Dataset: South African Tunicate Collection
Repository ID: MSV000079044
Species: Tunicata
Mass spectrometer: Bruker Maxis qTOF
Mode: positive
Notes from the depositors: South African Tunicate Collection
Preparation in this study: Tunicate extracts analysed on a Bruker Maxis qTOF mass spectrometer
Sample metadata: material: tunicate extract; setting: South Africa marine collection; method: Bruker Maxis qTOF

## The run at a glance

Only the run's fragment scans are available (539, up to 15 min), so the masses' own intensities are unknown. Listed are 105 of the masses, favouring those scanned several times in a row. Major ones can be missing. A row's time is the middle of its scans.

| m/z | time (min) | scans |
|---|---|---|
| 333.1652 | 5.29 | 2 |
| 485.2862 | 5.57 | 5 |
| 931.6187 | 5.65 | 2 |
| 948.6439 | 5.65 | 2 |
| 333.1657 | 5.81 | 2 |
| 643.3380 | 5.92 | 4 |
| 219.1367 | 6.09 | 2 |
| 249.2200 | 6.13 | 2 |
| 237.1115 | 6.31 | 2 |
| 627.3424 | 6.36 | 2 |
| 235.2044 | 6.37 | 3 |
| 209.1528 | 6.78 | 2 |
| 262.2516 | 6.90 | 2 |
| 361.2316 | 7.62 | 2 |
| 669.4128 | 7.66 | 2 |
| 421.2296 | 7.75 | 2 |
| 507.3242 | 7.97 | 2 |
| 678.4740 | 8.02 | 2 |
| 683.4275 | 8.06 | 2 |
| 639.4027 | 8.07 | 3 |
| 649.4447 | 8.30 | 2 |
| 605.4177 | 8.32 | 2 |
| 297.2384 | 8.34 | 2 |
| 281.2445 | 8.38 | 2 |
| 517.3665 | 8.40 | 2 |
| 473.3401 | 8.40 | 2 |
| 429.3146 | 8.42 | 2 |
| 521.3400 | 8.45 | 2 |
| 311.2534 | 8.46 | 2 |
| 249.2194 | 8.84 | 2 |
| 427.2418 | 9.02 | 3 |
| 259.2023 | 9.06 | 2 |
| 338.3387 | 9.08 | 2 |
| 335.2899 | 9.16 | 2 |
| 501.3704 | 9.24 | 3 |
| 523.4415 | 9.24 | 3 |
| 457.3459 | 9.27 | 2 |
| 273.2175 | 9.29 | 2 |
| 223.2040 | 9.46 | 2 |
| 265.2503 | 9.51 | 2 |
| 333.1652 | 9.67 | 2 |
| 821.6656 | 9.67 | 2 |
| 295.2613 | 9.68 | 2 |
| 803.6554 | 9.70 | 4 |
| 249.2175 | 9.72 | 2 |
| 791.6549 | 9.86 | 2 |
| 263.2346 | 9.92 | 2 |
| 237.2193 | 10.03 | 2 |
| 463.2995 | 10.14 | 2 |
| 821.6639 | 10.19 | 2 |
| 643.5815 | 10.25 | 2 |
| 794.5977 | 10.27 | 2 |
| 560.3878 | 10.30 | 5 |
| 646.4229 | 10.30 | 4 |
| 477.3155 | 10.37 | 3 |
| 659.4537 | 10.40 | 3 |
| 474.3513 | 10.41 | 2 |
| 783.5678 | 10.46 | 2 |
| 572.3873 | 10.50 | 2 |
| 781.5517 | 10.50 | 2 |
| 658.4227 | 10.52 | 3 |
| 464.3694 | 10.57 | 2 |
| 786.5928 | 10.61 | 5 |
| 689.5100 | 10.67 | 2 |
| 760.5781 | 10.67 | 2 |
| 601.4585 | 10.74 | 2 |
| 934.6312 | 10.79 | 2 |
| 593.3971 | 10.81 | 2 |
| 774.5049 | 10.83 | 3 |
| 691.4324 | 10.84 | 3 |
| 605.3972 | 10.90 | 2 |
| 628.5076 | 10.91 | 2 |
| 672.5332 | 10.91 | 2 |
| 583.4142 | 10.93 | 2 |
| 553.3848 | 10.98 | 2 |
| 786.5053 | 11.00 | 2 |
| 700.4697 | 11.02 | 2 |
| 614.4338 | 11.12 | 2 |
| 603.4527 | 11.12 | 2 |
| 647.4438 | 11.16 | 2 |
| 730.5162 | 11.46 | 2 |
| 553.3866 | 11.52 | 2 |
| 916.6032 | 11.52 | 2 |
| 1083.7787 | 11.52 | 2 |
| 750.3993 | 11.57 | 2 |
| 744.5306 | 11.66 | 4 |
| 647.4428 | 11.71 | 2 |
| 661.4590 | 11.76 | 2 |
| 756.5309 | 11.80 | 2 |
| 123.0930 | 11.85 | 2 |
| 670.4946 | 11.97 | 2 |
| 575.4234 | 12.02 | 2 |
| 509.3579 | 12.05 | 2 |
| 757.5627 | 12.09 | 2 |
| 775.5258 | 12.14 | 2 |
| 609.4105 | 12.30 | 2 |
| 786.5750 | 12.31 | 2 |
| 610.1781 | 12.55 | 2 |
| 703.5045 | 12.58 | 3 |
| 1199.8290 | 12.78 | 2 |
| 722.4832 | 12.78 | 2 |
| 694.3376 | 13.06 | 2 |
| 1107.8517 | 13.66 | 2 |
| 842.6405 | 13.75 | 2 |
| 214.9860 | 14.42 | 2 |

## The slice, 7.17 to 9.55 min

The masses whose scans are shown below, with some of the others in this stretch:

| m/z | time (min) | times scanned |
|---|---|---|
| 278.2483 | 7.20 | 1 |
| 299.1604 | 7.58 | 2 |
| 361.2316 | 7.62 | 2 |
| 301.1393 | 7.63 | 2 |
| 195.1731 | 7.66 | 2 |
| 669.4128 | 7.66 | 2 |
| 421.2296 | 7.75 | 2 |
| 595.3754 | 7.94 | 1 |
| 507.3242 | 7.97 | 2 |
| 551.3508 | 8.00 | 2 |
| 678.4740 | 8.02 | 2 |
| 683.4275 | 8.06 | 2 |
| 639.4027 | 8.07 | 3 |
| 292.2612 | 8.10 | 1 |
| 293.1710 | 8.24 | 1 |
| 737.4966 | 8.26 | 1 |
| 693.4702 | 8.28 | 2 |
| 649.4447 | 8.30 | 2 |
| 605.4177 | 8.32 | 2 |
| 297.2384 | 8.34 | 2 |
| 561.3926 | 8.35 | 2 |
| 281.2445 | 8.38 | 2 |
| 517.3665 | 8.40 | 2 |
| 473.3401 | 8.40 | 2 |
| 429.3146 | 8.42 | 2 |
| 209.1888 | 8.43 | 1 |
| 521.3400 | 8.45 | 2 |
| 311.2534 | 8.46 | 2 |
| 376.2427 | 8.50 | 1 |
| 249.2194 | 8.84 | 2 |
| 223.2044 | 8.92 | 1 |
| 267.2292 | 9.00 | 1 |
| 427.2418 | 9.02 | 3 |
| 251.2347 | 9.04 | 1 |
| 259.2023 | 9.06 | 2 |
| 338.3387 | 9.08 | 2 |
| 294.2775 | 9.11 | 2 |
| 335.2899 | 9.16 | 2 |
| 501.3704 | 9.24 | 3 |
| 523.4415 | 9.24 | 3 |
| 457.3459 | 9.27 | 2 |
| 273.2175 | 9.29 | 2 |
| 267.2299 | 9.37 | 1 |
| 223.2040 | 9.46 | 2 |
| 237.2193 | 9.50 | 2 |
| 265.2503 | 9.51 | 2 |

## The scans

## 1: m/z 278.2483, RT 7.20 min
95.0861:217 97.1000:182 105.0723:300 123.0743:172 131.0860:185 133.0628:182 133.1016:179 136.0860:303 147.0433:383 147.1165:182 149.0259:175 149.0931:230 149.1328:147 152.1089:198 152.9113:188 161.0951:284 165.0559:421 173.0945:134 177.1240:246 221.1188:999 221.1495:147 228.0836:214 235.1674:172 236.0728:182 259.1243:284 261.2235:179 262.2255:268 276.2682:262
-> Ion formula probably C18H32NO+. Some main peaks are unassigned, so the spectrum may be mixed.

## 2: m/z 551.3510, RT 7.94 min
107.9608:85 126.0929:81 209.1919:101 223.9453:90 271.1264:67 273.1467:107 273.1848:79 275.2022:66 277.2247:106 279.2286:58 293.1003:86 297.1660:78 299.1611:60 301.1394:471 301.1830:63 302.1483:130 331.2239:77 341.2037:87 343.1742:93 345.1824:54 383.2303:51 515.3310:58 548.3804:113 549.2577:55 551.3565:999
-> Losses from the precursor: 2 H2O to 515.3310. Fragments with one fitting formula: 126.0929 C7H12NO+. No confident formula. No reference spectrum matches.

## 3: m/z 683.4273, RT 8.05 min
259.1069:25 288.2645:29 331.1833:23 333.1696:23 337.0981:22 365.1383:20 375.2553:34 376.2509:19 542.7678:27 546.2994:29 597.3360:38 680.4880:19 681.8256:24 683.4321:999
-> Ion formula probably C35H64NaO11+. Another ion of the same compound would help confirm this.

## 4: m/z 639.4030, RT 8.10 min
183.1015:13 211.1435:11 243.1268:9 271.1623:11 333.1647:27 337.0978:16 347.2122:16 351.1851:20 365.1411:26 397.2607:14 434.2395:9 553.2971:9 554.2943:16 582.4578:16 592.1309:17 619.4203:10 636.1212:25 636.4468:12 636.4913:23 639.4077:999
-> Ion formula probably C33H60NaO10+. Another ion of the same compound would help confirm this.

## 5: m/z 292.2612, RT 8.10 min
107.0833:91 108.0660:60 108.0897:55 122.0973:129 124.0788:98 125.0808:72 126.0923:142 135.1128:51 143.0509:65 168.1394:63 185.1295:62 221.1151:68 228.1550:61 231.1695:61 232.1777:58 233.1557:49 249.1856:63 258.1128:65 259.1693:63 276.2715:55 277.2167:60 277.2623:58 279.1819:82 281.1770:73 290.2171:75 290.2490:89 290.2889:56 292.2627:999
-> Ion formula probably C19H34NO+. A better scan would help confirm this.

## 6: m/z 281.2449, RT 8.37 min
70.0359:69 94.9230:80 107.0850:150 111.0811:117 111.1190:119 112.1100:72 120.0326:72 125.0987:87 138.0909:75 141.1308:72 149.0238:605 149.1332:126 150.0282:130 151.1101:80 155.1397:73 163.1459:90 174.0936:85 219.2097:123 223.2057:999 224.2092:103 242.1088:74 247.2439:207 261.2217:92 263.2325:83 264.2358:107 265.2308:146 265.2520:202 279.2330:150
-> Ion formula probably C18H33O2+. A better scan would help confirm this.

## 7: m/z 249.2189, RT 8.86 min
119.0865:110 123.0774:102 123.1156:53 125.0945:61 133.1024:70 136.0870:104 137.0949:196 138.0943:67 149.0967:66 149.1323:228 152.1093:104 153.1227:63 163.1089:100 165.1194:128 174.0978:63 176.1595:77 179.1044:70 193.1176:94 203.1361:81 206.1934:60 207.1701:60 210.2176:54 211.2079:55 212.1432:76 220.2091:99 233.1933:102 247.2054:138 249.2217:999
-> Ion formula probably C17H29O+. A better scan would help confirm this.

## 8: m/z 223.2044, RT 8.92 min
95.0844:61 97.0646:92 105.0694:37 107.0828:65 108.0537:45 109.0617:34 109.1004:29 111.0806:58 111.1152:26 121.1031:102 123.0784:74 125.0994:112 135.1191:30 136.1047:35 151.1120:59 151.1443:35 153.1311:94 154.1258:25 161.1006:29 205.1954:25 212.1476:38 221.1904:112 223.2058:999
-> Ion formula C15H27O+; adduct and structure open.

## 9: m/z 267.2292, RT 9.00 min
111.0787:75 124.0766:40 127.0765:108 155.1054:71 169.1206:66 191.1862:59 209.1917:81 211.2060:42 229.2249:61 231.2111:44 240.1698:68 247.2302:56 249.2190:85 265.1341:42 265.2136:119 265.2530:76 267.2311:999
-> Ion formula C17H31O2+; adduct and structure open. A better scan would help confirm this.

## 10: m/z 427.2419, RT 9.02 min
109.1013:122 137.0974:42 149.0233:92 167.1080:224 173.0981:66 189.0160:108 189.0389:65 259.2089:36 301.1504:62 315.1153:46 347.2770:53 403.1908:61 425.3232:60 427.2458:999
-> Losses from the precursor: HPO3 to 347.2770. Fragments with one fitting formula: 137.0974 C9H13O+, 109.1013 C8H13+. No confident formula. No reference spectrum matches.

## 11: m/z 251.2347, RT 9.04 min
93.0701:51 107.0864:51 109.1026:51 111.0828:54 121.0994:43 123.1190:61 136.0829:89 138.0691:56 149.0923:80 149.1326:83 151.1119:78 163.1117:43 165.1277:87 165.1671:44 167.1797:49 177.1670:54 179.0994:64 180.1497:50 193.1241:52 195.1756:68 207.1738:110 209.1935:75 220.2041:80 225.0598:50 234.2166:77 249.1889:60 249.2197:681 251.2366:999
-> Ion formula C17H31O+; adduct and structure open. A better scan would help confirm this.

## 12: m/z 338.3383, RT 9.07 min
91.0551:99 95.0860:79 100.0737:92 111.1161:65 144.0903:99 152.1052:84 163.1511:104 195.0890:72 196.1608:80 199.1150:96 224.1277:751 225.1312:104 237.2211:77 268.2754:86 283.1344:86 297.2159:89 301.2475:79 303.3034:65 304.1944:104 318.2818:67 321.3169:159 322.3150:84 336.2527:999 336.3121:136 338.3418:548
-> Fragments with one fitting formula: 111.1161 C8H15+, 95.0860 C7H11+, 91.0551 C7H7+. No confident formula. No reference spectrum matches.

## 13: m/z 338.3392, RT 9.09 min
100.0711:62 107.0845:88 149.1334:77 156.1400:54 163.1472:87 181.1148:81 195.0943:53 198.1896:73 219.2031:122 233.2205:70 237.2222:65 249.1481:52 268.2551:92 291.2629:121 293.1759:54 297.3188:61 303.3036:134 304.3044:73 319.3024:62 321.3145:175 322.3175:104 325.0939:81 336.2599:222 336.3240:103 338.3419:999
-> Ion formula C22H44NO+; adduct and structure open. A better scan would help confirm this.

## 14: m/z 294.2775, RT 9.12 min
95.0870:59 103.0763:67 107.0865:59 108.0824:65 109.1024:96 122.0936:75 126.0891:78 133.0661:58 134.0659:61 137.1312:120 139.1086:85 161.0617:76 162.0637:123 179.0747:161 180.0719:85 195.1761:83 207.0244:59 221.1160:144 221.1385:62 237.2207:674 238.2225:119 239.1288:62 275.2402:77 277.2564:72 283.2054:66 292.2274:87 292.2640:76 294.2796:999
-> Ion formula probably C19H36NO+. A better scan would help confirm this.

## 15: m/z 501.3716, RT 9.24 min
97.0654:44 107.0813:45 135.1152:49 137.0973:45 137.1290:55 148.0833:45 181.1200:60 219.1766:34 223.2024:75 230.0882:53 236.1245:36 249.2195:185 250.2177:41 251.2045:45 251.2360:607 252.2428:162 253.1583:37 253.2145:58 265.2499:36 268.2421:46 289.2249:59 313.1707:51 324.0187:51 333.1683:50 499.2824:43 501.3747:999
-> Fragments with one fitting formula: 137.0973 C9H13O+, 107.0813 C3H11N2O2+. No confident formula. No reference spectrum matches.

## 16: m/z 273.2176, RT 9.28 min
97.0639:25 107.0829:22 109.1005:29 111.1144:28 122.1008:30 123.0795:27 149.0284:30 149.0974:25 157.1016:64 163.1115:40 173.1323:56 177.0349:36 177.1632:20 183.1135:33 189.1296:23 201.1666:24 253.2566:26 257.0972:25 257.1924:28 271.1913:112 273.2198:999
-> Ion formula probably C17H30NaO+. Another ion of the same compound would help confirm this.

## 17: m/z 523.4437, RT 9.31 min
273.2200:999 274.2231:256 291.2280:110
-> Ion formula probably C34H60NaO2+. Confidence 0.68.
Annotated peaks: 291.2280 C17H32NaO2+

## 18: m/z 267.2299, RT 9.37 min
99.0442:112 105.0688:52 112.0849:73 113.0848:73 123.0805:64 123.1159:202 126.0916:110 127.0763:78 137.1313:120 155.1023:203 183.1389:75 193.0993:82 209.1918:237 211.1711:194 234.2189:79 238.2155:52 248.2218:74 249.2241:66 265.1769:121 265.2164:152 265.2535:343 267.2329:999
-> Ion formula probably C17H31O2+. A better scan would help confirm this.

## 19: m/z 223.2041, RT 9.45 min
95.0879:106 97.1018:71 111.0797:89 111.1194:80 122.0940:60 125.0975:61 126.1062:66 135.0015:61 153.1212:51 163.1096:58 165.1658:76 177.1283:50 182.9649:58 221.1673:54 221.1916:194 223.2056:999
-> Ion formula C15H27O+; adduct and structure open. A better scan would help confirm this.

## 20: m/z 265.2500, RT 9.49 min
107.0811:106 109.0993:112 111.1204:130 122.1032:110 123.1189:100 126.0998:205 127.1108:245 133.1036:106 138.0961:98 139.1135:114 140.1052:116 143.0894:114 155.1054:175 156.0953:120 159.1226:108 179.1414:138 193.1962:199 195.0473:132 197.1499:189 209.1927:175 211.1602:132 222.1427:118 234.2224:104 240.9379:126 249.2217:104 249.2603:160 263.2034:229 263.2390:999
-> Ion formula probably C18H33O+. A better scan would help confirm this.

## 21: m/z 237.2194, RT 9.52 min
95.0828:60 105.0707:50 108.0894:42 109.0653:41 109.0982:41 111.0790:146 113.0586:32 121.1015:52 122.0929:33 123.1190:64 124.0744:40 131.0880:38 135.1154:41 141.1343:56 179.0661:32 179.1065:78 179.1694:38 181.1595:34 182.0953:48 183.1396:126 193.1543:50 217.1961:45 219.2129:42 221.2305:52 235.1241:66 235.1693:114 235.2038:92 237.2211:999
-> Ion formula probably C16H29O+. A better scan would help confirm this.

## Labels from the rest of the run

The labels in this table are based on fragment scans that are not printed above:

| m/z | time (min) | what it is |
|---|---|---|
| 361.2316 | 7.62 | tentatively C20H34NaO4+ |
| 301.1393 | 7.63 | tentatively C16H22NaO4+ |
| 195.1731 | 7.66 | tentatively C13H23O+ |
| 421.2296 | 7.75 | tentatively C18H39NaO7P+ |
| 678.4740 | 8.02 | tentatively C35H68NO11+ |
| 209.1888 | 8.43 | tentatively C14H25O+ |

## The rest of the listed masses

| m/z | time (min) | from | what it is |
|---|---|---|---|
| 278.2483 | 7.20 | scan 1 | tentatively C18H32NO+ (the spectrum may be mixed) |
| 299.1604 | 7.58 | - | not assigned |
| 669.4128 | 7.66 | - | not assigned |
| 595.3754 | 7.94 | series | probably a PEG-type polymer or detergent, in a series with steps of C2H4O |
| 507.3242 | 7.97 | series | probably a PEG-type polymer or detergent, in a series with steps of C2H4O |
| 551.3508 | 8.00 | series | probably a PEG-type polymer or detergent, in a series with steps of C2H4O |
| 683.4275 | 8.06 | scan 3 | tentatively C35H64NaO11+, in a PEG-type series, so probably a contaminant |
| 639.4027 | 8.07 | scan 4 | tentatively C33H60NaO10+, in a PEG-type series, so probably a contaminant |
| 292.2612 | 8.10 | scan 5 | tentatively C19H34NO+ |
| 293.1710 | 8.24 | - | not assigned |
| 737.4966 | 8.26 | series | probably a PEG-type polymer or detergent, in a series with steps of C2H4O |
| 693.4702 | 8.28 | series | probably a PEG-type polymer or detergent, in a series with steps of C2H4O |
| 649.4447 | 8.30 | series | probably a PEG-type polymer or detergent, in a series with steps of C2H4O |
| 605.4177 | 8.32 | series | probably a PEG-type polymer or detergent, in a series with steps of C2H4O |
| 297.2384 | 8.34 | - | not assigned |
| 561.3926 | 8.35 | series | probably a PEG-type polymer or detergent, in a series with steps of C2H4O |
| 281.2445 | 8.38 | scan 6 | tentatively C18H33O2+ |
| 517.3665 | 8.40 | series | probably a PEG-type polymer or detergent, in a series with steps of C2H4O |
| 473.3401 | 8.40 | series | probably a PEG-type polymer or detergent, in a series with steps of C2H4O |
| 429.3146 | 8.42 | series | probably a PEG-type polymer or detergent, in a series with steps of C2H4O |
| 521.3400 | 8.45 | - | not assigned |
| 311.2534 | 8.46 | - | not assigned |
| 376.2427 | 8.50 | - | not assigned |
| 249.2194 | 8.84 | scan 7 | tentatively C17H29O+ |
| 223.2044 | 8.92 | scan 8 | probably C15H27O+ |
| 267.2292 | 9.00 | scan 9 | probably C17H31O2+ |
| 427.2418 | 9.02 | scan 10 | not assigned |
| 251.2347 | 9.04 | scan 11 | probably C17H31O+ |
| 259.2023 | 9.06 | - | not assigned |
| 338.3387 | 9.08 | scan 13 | probably C22H44NO+ |
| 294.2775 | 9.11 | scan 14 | tentatively C19H36NO+ |
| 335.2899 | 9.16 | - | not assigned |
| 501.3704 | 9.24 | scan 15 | not assigned |
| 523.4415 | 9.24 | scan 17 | tentatively C34H60NaO2+ |
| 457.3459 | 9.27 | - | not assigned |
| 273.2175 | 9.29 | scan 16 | tentatively C17H30NaO+ |
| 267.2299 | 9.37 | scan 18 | tentatively C17H31O2+ |
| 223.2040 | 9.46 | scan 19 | probably C15H27O+ |
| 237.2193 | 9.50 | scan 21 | tentatively C16H29O+ |
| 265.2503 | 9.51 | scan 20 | tentatively C18H33O+ |